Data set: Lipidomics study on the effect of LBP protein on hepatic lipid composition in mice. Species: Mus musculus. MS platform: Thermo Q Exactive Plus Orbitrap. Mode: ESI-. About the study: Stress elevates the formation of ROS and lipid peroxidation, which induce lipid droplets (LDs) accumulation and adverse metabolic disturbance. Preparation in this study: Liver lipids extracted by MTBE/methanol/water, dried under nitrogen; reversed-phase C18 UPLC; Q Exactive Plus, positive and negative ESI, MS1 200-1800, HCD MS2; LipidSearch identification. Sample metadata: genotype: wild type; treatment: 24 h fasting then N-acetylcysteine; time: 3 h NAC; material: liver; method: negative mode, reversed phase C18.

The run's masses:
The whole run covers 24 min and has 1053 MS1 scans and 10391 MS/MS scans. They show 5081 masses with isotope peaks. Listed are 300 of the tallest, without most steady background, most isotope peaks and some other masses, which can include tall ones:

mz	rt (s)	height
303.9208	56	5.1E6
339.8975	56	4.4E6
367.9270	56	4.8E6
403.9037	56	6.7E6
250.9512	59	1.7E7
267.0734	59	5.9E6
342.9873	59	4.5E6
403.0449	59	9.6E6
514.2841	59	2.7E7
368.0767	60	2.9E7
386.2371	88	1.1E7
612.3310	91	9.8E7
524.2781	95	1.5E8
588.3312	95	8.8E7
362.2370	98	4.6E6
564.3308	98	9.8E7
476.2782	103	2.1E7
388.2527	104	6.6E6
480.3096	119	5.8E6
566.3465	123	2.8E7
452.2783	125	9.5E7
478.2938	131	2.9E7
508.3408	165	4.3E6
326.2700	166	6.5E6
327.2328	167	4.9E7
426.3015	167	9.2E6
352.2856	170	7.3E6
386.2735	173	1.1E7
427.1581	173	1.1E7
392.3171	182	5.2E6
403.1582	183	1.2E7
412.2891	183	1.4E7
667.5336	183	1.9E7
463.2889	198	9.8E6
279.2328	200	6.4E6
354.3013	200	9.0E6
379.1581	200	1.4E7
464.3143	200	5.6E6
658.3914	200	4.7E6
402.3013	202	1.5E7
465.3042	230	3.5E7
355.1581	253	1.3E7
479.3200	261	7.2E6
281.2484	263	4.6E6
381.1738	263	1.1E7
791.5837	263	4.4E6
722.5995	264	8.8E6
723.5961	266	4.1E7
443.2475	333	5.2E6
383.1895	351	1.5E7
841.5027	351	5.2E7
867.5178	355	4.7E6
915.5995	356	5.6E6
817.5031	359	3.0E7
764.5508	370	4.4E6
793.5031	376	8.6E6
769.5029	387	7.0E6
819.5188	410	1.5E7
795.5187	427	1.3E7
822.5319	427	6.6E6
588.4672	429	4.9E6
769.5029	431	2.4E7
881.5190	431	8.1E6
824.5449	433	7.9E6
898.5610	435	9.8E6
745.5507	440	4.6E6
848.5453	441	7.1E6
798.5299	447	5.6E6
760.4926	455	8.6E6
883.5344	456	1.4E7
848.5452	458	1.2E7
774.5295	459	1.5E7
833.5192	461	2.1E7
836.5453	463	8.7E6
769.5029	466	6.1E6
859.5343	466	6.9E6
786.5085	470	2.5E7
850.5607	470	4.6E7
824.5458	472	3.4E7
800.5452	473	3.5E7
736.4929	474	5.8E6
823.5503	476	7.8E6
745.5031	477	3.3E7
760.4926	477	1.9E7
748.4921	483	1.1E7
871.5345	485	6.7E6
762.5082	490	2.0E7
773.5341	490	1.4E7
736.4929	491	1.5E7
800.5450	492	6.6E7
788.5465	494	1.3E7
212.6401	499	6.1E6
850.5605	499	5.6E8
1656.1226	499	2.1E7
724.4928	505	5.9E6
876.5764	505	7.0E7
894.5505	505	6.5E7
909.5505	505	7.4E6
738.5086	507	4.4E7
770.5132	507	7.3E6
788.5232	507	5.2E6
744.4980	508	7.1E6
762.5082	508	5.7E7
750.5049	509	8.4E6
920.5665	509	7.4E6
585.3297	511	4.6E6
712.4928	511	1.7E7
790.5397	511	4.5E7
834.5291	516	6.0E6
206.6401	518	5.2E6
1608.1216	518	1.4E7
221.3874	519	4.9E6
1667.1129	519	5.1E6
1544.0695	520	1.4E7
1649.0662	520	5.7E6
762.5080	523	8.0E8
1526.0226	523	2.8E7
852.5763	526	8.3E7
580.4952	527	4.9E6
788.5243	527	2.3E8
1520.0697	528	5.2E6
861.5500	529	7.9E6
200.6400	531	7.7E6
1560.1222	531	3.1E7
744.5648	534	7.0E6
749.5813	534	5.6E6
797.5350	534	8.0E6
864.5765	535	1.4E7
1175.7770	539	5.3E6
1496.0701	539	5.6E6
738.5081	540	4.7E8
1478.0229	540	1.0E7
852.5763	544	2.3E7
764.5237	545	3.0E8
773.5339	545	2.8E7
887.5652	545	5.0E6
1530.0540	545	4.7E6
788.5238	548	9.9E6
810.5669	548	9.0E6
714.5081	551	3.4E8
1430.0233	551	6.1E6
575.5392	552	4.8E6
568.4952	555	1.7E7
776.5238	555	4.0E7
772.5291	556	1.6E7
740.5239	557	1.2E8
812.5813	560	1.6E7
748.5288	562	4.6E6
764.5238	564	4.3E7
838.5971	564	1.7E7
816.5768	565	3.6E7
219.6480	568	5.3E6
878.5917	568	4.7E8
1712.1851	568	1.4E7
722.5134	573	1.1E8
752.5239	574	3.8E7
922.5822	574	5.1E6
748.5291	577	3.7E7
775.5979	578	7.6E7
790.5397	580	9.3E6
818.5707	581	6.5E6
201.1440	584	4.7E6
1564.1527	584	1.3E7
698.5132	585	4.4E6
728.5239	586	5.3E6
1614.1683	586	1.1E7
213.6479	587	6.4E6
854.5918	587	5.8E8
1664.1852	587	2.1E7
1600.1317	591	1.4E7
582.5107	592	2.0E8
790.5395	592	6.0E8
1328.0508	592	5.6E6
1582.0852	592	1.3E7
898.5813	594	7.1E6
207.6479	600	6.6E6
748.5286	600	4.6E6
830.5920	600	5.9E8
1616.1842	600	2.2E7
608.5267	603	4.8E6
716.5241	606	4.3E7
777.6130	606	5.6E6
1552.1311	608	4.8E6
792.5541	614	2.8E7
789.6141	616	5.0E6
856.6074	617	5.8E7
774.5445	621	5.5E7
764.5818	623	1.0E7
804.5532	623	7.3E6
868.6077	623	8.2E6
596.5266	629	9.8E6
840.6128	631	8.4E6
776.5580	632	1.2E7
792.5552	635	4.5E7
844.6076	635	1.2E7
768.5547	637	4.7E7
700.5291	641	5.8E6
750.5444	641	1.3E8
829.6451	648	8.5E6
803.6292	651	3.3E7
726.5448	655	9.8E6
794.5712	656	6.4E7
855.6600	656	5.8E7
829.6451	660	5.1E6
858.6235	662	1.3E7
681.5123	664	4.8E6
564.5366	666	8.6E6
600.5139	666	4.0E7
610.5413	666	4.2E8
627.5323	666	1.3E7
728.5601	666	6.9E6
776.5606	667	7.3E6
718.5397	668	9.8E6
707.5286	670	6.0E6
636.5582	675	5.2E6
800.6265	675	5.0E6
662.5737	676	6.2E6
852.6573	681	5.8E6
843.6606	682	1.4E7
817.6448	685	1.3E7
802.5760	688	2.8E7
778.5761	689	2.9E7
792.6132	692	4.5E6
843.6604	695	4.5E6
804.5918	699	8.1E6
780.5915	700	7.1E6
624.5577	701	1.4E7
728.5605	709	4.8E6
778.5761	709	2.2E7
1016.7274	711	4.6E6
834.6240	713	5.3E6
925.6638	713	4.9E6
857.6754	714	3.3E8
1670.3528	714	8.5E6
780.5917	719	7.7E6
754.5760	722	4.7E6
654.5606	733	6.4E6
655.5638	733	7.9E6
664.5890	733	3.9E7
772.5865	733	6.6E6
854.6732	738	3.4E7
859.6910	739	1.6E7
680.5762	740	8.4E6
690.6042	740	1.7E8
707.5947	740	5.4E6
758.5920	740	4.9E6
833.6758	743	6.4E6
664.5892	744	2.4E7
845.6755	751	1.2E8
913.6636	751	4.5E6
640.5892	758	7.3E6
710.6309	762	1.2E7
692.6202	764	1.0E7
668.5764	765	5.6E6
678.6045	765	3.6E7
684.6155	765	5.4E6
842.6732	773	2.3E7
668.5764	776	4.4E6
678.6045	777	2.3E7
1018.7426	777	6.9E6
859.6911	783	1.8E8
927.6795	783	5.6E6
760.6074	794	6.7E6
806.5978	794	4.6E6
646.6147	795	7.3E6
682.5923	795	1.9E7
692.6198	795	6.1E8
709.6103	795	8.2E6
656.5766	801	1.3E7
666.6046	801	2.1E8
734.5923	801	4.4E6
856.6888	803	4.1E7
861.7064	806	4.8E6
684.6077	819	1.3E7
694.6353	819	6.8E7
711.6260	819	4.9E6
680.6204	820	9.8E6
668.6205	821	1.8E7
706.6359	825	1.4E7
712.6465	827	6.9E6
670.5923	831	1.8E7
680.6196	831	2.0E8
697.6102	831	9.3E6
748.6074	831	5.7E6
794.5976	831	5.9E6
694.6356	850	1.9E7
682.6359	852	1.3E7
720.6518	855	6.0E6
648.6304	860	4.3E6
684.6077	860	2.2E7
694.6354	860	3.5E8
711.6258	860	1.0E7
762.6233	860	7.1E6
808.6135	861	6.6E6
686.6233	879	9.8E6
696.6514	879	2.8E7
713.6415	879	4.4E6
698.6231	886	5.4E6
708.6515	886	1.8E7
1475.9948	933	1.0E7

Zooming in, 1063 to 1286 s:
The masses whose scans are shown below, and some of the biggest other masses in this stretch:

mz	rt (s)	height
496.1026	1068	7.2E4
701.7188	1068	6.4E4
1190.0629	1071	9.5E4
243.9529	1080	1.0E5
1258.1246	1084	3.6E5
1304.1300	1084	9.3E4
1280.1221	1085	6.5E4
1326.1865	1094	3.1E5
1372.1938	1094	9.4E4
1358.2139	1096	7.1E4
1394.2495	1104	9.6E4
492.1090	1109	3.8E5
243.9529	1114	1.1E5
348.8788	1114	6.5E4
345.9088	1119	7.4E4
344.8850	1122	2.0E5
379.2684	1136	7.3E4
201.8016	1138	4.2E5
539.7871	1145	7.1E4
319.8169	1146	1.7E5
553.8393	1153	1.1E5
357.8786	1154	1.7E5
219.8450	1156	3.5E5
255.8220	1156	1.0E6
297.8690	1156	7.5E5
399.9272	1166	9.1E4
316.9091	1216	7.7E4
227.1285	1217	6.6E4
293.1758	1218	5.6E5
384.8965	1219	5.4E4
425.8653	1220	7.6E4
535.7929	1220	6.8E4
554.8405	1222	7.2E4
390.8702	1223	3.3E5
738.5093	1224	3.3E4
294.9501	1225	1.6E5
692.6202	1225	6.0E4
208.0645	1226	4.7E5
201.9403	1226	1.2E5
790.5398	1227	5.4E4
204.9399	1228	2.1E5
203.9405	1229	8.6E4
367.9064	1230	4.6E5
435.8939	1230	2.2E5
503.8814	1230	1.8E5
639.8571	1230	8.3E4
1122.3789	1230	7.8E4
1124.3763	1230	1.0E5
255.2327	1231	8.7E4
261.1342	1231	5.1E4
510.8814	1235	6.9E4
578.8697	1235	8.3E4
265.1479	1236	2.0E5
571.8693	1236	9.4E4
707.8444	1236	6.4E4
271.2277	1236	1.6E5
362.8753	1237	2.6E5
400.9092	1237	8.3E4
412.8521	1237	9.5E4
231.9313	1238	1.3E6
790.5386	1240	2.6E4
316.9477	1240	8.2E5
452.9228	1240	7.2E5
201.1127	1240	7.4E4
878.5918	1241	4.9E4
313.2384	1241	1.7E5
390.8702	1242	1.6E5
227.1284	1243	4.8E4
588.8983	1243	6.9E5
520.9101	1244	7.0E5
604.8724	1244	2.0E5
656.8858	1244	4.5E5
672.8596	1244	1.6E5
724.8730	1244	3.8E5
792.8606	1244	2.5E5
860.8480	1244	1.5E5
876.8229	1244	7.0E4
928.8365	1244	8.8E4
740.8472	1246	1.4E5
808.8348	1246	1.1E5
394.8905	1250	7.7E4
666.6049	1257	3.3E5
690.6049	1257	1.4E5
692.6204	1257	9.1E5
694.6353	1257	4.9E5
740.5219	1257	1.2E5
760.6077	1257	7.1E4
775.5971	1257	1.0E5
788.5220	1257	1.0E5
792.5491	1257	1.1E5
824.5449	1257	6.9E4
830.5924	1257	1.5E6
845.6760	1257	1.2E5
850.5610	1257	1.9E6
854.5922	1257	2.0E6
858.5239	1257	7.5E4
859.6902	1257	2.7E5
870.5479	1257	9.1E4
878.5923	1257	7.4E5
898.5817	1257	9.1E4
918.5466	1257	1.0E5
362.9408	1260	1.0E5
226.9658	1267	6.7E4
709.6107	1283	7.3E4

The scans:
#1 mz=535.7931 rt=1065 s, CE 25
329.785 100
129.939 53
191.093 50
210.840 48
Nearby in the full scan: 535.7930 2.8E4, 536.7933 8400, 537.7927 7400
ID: Likely inorganic or metal-containing ion.

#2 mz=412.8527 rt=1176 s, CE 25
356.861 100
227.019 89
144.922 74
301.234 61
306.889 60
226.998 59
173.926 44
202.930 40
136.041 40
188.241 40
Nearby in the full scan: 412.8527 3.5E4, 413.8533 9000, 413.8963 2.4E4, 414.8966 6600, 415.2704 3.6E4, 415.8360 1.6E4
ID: Likely inorganic or metal-containing ion. This scan alone may not settle the call.

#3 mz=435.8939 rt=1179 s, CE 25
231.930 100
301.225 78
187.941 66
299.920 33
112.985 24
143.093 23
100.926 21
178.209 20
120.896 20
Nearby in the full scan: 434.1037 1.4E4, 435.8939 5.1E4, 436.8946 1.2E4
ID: Likely inorganic or metal-containing ion.

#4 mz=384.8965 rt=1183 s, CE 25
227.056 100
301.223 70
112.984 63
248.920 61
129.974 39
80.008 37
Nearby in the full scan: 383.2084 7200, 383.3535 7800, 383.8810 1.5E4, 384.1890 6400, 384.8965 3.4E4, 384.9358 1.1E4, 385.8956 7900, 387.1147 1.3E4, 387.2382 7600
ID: Likely inorganic or metal-containing ion. This scan alone may not settle the call.

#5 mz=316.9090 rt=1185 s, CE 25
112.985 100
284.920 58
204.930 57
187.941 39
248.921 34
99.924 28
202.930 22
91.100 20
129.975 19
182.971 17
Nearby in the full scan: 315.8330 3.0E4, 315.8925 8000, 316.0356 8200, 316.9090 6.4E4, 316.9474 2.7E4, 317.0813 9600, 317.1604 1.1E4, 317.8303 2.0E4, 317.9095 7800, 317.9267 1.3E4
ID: Likely inorganic or metal-containing ion.

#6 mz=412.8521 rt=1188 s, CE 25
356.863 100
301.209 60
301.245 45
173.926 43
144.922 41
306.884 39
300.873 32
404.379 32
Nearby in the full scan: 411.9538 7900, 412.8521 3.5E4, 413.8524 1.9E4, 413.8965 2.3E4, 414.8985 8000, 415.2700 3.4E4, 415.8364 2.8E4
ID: Likely inorganic or metal-containing ion.

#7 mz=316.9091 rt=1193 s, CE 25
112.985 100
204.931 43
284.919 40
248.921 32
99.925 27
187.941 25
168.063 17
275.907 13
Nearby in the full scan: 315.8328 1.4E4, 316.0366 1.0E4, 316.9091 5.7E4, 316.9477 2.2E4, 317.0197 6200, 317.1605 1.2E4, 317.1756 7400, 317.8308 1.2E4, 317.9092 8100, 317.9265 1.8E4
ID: Likely inorganic or metal-containing ion.

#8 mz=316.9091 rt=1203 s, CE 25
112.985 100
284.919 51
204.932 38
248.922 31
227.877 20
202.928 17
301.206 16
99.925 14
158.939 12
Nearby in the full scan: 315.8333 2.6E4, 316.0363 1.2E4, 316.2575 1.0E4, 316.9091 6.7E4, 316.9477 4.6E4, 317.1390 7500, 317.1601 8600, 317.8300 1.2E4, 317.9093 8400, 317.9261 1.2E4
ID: Likely inorganic or metal-containing ion.

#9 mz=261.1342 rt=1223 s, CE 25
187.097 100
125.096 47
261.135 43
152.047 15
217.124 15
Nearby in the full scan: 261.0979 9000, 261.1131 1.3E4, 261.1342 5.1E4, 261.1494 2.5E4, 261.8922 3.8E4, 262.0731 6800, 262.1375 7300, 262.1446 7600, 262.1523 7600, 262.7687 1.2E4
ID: Best ion formula, uncertain: C12H21O6-. The spectrum may be mixed.
Fragment ions: 261.135 C12H21O6- precursor; 187.097 C9H15O4- loss of C3H6O2; 125.096 C8H13O- loss of C4H8O5

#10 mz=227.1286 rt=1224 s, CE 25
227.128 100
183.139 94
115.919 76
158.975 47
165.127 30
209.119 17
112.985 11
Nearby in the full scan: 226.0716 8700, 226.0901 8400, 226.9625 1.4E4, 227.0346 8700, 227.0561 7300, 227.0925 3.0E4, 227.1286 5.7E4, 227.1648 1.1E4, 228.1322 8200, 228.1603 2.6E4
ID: Ion formula C12H19O4-; adduct and structure open. This scan alone may not settle the call. The spectrum may be mixed.

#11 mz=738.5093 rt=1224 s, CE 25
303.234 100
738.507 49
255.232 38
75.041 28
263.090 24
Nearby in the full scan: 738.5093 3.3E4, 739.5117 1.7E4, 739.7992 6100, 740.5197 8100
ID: Probably PE 36:4, C41H74NO8P, as [M-H]-.
Fragment ions: 738.507 C41H73NO8P- precursor; 263.090 C7H20O8P-; 255.232 C16H31O2-

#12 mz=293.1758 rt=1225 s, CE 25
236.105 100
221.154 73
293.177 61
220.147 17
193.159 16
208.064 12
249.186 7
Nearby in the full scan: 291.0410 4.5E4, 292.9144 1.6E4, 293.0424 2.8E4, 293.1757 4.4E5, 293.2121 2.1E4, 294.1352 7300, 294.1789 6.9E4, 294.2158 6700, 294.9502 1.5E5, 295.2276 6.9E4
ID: Formula candidates: C17H25O4-, score 0.93. Assuming C17H25O4-: fragment formulas: 249.186 C16H25O2-, 221.154 C14H21O2-, 193.159 C13H21O-.

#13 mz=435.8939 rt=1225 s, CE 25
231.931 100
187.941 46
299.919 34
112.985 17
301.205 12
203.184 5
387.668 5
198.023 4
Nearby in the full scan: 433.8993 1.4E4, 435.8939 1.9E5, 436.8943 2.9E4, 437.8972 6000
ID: Likely inorganic or metal-containing ion.

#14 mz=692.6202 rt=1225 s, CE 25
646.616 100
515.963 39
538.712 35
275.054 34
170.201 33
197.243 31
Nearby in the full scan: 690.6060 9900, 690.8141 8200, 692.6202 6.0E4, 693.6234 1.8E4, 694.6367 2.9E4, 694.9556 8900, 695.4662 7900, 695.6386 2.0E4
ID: Best ion formula, uncertain: C43H82NO5-. Some main peaks are unassigned, so the spectrum may be mixed.

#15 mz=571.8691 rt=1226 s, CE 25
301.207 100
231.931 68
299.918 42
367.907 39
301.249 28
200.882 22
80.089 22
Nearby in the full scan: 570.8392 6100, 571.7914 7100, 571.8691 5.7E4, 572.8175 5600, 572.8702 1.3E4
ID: Likely inorganic or metal-containing ion. This scan alone may not settle the call.

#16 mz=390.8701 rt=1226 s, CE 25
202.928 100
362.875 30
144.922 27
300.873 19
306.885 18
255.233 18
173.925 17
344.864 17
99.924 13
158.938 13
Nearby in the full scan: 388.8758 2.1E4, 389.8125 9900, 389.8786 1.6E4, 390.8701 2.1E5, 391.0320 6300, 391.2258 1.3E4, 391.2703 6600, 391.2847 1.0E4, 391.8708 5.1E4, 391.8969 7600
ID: Likely inorganic or metal-containing ion.

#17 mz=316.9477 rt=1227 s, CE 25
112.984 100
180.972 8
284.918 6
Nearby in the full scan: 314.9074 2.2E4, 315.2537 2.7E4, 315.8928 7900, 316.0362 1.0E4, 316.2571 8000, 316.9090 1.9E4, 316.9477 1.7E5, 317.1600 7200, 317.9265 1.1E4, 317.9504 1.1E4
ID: Likely inorganic or metal-containing ion.

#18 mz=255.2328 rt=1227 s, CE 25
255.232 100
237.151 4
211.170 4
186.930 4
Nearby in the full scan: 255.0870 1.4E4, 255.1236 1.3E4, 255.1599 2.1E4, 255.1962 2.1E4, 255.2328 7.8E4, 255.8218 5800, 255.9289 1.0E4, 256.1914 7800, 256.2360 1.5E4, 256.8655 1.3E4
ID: Ion formula C16H31O2-; adduct and structure open. Possibly formed in the source.

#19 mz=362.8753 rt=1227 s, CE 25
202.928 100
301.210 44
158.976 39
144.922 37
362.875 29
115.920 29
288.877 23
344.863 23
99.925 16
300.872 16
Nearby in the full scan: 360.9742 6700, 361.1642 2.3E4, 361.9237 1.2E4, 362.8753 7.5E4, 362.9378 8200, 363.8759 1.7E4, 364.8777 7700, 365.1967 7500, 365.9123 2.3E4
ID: Likely inorganic or metal-containing ion.

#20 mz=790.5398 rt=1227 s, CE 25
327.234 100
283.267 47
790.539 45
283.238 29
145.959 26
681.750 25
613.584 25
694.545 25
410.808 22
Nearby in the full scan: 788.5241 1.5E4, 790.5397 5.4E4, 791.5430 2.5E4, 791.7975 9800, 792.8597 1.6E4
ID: Probably PE 40:6, C45H78NO8P, as [M-H]-.

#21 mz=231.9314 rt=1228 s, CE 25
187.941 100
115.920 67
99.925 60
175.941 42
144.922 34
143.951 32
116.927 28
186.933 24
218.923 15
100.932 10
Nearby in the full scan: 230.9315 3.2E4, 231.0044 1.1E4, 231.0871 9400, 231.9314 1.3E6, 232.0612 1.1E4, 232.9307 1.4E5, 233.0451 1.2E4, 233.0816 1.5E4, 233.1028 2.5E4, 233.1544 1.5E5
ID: Likely inorganic or metal-containing ion.

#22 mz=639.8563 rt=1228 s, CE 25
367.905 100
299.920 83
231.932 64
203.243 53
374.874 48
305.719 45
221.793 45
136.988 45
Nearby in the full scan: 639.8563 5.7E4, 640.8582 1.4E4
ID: Likely inorganic or metal-containing ion.

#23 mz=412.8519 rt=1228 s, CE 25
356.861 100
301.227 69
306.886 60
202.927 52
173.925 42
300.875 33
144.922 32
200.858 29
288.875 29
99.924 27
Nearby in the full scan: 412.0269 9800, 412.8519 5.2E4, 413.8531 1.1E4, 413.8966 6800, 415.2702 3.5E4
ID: Likely inorganic or metal-containing ion.

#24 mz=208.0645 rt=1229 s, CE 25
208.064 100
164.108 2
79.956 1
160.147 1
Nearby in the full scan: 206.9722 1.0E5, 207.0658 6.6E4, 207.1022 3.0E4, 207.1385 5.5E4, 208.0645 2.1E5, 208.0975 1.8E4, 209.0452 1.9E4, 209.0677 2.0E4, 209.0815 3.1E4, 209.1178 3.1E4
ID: Likely inorganic or metal-containing ion. This scan alone may not settle the call.

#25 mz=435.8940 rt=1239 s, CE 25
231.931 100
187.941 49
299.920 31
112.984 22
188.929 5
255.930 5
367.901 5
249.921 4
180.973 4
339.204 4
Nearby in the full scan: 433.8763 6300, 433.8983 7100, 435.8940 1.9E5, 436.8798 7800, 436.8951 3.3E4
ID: Likely inorganic or metal-containing ion.

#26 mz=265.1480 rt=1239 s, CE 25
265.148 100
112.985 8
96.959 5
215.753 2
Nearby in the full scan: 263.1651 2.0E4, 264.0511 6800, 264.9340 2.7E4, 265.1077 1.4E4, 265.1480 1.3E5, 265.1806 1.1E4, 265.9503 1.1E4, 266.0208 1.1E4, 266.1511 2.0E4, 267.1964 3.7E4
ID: Best ion formula, uncertain: C12H25O4S-.

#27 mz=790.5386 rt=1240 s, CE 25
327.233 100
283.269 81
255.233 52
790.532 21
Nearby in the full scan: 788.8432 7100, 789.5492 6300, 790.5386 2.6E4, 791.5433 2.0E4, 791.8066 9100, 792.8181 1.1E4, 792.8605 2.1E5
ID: Likely formula C45H78NO8P ([M-H]-, ion C45H77NO8P-).
Fragment ions: 790.532 C45H77NO8P- precursor; 327.233 C22H31O2-; 255.233 C16H31O2-

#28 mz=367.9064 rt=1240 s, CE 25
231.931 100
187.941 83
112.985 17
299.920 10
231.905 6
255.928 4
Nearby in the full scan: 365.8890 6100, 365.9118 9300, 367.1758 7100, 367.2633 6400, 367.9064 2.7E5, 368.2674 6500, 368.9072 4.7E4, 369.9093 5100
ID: Likely inorganic or metal-containing ion.

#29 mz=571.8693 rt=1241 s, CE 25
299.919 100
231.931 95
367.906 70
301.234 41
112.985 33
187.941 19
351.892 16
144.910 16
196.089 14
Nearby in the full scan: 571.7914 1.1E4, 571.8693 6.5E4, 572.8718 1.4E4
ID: Likely inorganic or metal-containing ion.

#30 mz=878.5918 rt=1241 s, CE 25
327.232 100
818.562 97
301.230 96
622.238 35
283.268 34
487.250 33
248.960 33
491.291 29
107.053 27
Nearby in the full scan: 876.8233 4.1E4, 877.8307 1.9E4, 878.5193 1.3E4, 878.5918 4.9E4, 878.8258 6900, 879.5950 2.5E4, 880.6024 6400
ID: Likely formula C48H84NO8P ([M+HCOO]-, ion C49H85NO10P-).

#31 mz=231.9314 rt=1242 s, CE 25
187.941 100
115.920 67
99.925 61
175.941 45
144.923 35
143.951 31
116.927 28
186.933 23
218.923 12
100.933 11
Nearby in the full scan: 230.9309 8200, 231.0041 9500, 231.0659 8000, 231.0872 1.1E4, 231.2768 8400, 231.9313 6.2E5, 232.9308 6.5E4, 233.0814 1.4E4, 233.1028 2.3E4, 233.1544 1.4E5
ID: Likely inorganic or metal-containing ion.

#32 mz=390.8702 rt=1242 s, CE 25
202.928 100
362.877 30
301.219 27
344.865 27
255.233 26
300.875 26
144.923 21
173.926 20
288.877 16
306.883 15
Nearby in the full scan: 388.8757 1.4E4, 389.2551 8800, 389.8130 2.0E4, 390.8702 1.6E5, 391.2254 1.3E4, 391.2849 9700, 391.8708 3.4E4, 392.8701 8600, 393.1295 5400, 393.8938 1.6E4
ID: Likely inorganic or metal-containing ion.

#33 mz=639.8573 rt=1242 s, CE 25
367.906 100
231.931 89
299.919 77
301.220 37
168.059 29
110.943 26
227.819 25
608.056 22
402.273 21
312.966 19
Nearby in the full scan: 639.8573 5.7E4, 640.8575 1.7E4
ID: Likely inorganic or metal-containing ion.

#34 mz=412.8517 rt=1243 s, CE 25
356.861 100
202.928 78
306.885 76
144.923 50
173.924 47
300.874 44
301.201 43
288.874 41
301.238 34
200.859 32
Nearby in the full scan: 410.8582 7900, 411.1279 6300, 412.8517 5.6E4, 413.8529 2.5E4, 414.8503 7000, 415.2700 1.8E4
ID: Likely inorganic or metal-containing ion.

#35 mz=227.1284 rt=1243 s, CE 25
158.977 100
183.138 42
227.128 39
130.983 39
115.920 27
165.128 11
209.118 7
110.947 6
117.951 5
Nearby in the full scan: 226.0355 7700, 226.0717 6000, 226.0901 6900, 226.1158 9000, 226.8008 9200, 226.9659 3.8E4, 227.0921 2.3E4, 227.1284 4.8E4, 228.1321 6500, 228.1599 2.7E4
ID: Ion formula C12H19O4-; adduct and structure open. The spectrum may be mixed.

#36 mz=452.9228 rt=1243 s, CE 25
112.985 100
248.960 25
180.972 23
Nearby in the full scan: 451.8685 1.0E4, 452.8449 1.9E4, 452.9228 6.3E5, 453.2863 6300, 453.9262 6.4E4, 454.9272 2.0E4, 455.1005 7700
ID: Likely inorganic or metal-containing ion.

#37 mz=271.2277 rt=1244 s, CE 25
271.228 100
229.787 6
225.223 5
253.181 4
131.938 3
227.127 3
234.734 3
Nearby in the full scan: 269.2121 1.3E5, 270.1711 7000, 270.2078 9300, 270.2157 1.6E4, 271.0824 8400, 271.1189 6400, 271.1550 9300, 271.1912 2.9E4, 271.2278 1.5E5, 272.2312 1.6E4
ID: Best ion formula, uncertain: C16H31O3-.

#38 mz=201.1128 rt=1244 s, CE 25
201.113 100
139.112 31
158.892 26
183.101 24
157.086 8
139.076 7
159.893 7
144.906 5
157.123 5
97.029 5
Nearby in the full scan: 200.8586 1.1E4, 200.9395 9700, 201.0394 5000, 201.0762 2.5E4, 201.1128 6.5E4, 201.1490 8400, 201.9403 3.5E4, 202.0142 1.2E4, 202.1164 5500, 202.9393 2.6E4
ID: [M-H]- of C10H18O4; a weak lead is Sebacic acid, O=C(O)CCCCCCCCC(=O)O or something close to it.

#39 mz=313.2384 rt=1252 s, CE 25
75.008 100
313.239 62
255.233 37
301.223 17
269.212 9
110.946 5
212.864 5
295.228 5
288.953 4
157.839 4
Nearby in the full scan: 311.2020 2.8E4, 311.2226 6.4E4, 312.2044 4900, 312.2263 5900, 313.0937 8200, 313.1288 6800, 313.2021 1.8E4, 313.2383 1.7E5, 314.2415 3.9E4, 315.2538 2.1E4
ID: Likely formula C18H34O4 ([M-H]-, ion C18H33O4-).

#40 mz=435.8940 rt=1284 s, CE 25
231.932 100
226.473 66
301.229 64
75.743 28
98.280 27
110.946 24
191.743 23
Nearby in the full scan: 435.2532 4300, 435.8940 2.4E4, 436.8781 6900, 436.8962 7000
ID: Likely inorganic or metal-containing ion. This scan alone may not settle the call.

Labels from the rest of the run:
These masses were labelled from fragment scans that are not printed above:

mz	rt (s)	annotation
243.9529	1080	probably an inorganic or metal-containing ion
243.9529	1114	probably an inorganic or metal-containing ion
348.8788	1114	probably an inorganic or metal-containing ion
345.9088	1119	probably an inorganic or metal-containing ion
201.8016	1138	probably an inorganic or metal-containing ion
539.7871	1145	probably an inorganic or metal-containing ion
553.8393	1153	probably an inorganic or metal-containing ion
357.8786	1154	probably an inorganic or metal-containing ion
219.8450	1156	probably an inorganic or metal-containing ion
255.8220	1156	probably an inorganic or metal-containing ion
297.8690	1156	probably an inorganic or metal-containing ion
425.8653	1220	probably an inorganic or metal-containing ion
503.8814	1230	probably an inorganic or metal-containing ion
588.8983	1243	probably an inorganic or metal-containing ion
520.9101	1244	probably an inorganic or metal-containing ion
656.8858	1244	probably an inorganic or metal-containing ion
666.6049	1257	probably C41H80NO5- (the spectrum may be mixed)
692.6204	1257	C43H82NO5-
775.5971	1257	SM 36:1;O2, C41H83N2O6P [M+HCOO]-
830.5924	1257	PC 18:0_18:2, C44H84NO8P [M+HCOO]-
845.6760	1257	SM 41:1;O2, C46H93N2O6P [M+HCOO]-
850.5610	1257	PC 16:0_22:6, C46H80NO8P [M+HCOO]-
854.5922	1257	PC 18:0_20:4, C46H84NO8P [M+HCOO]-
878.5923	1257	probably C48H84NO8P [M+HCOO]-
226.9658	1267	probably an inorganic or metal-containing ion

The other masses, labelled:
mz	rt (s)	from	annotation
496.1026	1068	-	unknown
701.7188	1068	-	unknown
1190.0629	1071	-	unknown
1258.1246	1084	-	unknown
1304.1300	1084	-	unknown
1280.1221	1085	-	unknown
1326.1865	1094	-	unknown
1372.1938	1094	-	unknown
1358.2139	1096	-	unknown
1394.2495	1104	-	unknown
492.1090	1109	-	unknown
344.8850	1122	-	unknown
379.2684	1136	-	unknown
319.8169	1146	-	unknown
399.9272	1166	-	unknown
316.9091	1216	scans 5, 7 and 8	probably an inorganic or metal-containing ion
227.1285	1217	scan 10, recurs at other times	probably C12H19O4- (the spectrum may be mixed) (perhaps background, or a peak's tail)
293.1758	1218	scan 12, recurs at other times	unknown (perhaps background, or a peak's tail)
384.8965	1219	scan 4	probably an inorganic or metal-containing ion
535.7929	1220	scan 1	probably an inorganic or metal-containing ion
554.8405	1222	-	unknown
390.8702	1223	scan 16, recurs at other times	probably an inorganic or metal-containing ion (perhaps background, or a peak's tail)
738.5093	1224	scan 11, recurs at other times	likely PE 36:4, C41H74NO8P [M-H]- (perhaps background, or a peak's tail)
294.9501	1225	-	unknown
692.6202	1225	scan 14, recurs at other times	tentatively C43H82NO5- (the spectrum may be mixed) (perhaps background, or a peak's tail)
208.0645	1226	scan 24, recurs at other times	probably an inorganic or metal-containing ion (perhaps background, or a peak's tail)
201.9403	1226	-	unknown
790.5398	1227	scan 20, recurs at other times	likely PE 40:6, C45H78NO8P [M-H]- (perhaps background, or a peak's tail)
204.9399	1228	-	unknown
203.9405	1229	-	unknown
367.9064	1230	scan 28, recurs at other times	probably an inorganic or metal-containing ion (perhaps background, or a peak's tail)
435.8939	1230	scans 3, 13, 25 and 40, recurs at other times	probably an inorganic or metal-containing ion (perhaps background, or a peak's tail)
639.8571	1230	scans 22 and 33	probably an inorganic or metal-containing ion
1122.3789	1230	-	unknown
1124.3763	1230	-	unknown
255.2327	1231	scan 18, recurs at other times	probably C16H31O2- (perhaps background, or a peak's tail)
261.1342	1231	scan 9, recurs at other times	tentatively C12H21O6- (the spectrum may be mixed) (perhaps background, or a peak's tail)
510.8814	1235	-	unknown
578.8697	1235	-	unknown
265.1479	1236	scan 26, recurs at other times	tentatively C12H25O4S- (perhaps background, or a peak's tail)
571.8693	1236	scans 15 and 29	probably an inorganic or metal-containing ion
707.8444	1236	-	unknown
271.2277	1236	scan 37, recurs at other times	tentatively C16H31O3- (perhaps background, or a peak's tail)
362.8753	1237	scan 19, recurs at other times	probably an inorganic or metal-containing ion (perhaps background, or a peak's tail)
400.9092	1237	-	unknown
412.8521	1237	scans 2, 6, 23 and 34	probably an inorganic or metal-containing ion
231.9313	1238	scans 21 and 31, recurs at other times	probably an inorganic or metal-containing ion (perhaps background, or a peak's tail)
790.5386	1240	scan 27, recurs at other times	probably C45H78NO8P [M-H]- (perhaps background, or a peak's tail)
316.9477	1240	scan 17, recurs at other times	probably an inorganic or metal-containing ion (perhaps background, or a peak's tail)
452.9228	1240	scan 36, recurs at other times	probably an inorganic or metal-containing ion (perhaps background, or a peak's tail)
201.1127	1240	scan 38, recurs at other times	tentatively Sebacic acid or an isomer, C10H18O4 [M-H]- (perhaps background, or a peak's tail)
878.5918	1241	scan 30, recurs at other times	probably C48H84NO8P [M+HCOO]- (perhaps background, or a peak's tail)
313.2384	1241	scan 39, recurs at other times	probably C18H34O4 [M-H]- (perhaps background, or a peak's tail)
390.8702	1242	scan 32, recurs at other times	probably an inorganic or metal-containing ion (perhaps background, or a peak's tail)
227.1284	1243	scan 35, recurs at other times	probably C12H19O4- (the spectrum may be mixed) (perhaps background, or a peak's tail)
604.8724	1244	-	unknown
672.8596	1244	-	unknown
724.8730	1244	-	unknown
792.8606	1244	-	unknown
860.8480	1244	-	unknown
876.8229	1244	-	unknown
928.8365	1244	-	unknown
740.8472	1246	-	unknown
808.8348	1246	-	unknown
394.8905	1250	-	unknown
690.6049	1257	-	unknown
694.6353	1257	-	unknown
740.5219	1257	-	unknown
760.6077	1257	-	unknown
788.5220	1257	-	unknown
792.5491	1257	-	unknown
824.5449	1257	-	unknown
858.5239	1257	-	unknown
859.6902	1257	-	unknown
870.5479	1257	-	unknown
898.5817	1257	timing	probably [M+HCOO+HCOONa]- of the molecule that gives 830.5924 (PC 18:0_18:2)
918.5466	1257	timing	probably [M+HCOO+HCOONa]- of the molecule that gives 850.5610 (PC 16:0_22:6)
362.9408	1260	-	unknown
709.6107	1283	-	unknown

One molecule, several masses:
- At 1257 s, 2 masses probably come from one molecule, PC 16:0_22:6 (C46H80NO8P): 850.5610 [M+HCOO]- and 918.5466 [M+HCOO+HCOONa]-.
- At 1257 s, 2 masses probably come from one molecule, PC 18:0_18:2 (C44H84NO8P): 830.5924 [M+HCOO]- and 898.5817 [M+HCOO+HCOONa]-.